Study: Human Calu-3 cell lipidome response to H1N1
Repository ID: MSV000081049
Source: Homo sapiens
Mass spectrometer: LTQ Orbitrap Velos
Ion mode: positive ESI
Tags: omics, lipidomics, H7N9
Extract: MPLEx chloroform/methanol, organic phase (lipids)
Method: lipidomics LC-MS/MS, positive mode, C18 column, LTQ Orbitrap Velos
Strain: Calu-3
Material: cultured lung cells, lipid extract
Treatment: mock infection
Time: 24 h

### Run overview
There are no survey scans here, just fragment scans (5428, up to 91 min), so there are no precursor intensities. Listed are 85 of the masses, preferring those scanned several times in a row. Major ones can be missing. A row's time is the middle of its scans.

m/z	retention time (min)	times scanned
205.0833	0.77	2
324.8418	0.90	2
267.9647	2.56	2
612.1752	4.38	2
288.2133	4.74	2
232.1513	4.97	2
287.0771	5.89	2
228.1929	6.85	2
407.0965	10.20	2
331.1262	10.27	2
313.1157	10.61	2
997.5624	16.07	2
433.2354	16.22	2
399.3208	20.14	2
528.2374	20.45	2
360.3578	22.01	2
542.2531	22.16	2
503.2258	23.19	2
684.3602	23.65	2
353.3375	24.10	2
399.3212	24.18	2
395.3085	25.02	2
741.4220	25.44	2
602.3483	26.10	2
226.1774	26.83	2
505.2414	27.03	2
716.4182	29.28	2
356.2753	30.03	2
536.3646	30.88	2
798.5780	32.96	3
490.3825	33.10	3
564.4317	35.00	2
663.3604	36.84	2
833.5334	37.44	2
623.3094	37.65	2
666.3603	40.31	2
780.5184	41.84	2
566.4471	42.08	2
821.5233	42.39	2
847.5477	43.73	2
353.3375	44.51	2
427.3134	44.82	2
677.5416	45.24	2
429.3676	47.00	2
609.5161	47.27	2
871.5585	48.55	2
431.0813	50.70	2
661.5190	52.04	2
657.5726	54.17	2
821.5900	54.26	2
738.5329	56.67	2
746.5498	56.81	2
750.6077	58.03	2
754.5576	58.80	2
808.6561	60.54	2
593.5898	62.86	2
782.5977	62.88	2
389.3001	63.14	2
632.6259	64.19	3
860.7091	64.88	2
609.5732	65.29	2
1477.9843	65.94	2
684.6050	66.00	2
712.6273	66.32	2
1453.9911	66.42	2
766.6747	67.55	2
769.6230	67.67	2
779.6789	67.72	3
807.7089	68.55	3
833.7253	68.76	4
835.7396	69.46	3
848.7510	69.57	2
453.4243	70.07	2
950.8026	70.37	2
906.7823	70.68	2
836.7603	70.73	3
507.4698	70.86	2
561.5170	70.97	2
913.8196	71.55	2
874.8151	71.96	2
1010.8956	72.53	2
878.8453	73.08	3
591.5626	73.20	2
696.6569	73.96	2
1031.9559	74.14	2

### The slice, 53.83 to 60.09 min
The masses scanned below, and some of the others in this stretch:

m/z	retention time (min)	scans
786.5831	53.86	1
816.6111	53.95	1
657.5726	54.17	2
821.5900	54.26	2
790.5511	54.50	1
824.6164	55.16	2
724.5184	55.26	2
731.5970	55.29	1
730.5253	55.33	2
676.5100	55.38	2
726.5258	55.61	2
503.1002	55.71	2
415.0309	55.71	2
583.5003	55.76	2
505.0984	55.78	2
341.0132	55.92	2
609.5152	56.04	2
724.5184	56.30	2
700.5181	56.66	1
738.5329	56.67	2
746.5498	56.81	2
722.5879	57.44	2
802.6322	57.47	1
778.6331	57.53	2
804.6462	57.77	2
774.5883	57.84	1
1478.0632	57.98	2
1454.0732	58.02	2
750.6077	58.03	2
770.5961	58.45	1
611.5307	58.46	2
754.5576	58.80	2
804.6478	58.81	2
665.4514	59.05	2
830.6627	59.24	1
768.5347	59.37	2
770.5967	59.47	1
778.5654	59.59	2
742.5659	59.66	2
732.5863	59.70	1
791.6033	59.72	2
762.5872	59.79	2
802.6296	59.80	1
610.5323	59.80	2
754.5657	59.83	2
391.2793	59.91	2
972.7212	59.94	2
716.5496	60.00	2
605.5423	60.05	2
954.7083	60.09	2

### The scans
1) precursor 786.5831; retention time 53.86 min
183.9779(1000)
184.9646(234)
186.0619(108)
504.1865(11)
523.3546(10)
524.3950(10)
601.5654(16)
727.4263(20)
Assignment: Tentative composition C44H83NO8P+. The selected precursor is its M+2 isotope peak.

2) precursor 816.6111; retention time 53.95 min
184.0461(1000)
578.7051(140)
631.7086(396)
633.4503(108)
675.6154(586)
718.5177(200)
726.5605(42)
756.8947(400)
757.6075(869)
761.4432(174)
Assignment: Tentative composition C45H87NO9P+.

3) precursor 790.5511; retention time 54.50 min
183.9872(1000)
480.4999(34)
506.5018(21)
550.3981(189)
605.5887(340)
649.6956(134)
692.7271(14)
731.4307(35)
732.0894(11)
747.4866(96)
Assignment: Tentative composition C42H79NO10P+. The selected precursor is its M+2 isotope peak.

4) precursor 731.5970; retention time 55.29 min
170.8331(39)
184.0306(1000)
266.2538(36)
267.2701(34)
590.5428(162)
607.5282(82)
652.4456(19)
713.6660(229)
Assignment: Candidate ion formulas, none certain: C42H84O7P+, score 0.11. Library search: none.

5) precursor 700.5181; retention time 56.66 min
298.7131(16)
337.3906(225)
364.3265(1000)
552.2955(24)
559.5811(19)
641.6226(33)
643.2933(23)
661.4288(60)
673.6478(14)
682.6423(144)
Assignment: Tentative composition C39H76NO5P2+.

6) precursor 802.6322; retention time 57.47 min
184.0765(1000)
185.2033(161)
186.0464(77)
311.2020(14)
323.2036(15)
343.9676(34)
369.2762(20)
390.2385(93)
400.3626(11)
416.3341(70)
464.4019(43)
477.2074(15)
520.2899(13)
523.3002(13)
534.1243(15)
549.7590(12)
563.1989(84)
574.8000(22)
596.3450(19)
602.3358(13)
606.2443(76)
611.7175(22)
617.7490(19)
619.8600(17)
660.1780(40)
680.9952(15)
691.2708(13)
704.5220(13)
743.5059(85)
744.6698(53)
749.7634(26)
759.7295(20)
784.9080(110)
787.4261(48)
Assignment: Probably PC 37:1, C45H88NO8P, as [M+H]+.
Fragment ions: m/z 184.0765 C12H10NO+; m/z 390.2385 C19H37NO5P+

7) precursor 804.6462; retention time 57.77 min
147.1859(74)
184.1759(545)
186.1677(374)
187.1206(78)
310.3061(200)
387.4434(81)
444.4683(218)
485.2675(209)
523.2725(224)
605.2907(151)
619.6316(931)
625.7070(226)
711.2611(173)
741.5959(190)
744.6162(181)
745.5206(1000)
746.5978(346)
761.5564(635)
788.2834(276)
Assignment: Tentative composition C45H91NO8P+. Much of the strong signal is not assigned to this ion.

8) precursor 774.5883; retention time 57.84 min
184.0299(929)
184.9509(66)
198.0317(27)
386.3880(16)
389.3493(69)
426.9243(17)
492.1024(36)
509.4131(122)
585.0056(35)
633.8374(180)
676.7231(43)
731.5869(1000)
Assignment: Tentative composition C46H80NO8+. This scan alone may not settle the call.

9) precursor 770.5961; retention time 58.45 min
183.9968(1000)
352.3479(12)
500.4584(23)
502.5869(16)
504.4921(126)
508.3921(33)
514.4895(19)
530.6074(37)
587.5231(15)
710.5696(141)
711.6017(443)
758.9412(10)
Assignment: Tentative composition C42H84NNaO7P+. The selected precursor is its M+2 isotope peak.

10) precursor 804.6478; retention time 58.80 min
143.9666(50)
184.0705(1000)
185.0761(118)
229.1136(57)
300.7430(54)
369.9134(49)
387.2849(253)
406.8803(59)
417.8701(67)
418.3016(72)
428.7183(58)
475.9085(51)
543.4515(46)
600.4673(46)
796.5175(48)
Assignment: Tentative composition C45H91NO8P+.

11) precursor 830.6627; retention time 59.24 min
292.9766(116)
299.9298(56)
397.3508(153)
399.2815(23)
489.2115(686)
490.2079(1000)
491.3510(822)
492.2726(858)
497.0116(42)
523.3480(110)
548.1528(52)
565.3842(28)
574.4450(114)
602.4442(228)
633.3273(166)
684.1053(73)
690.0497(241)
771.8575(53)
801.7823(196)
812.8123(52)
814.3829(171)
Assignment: Tentative composition C47H93NO8P+.

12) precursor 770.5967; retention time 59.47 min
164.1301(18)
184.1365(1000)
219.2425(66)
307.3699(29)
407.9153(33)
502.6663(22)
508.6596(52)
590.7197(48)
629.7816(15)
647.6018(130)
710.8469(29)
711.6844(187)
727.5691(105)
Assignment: Tentative composition C44H83NO7P+. The selected precursor is its M+2 isotope peak.

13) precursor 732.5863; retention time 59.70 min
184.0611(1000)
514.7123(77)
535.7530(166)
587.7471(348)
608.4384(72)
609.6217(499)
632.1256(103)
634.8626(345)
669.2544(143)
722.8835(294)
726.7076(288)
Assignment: Tentative composition C41H83NO7P+. This scan alone may not settle the call.

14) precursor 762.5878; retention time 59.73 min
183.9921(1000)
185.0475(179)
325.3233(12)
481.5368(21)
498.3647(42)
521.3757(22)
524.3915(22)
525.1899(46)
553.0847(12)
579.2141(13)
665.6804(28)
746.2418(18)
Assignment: Tentative composition C45H80NO8+. This scan alone may not settle the call. Much of the strong signal is not assigned to this ion.

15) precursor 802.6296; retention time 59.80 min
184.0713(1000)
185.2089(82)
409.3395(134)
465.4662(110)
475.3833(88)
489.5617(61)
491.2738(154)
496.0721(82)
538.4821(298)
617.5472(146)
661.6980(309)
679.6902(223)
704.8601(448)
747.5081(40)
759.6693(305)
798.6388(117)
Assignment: Tentative composition C45H89NO8P+.

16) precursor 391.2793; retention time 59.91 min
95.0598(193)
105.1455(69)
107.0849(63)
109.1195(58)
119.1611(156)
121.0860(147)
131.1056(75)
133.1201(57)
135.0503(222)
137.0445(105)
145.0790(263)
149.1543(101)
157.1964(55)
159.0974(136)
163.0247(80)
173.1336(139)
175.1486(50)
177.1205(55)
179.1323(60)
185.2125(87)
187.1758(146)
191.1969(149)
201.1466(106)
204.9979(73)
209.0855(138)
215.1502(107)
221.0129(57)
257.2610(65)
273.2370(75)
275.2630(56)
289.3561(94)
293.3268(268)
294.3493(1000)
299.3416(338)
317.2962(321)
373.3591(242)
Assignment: Low-mass fragments fit 121.0860 C5H13O3+, 107.0849 C8H11+, 95.0598 C5H7N2+. No confident formula. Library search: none.

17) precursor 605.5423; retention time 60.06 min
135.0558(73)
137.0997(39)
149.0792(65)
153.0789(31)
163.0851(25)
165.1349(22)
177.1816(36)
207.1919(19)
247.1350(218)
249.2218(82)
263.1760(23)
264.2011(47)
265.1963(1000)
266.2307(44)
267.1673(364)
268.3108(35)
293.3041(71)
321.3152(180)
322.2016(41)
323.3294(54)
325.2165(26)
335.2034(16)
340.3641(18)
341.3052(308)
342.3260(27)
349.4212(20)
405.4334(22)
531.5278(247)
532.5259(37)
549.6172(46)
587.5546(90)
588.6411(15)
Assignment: Tentative composition C39H71O4+.

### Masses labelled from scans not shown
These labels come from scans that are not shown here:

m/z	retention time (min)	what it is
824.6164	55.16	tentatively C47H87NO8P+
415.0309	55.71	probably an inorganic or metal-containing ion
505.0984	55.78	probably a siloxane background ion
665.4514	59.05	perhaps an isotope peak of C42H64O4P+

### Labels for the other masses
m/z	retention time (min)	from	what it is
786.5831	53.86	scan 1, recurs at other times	perhaps an isotope peak of C44H83NO8P+ (perhaps background, or a peak's tail)
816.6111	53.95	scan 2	tentatively C45H87NO9P+
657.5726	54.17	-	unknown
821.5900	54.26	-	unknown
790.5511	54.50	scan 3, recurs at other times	perhaps an isotope peak of C42H79NO10P+ (perhaps background, or a peak's tail)
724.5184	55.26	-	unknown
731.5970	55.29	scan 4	unknown
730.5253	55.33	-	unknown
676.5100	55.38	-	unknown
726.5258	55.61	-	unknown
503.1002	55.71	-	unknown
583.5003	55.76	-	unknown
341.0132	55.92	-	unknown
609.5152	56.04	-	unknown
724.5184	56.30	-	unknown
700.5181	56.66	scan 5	tentatively C39H76NO5P2+
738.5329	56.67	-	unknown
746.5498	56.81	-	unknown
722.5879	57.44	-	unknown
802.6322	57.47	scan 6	likely PC 37:1, C45H88NO8P [M+H]+
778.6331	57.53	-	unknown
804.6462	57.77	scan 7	tentatively C45H91NO8P+ (the spectrum may be mixed)
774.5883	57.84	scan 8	tentatively C46H80NO8+
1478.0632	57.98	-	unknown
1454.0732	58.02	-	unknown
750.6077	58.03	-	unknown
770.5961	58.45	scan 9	perhaps an isotope peak of C42H84NNaO7P+
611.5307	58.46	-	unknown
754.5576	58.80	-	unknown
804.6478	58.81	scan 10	tentatively C45H91NO8P+
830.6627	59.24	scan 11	tentatively C47H93NO8P+
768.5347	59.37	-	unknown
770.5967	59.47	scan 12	perhaps an isotope peak of C44H83NO7P+
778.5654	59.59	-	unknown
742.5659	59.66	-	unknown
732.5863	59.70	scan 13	tentatively C41H83NO7P+
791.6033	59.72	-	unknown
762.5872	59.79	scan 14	tentatively C45H80NO8+ (the spectrum may be mixed)
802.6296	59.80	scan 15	tentatively C45H89NO8P+
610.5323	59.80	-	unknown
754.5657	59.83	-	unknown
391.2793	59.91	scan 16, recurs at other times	unknown (perhaps background, or a peak's tail)
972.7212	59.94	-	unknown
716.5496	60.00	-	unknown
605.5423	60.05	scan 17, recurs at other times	perhaps an isotope peak of C39H71O4+ (perhaps background, or a peak's tail)
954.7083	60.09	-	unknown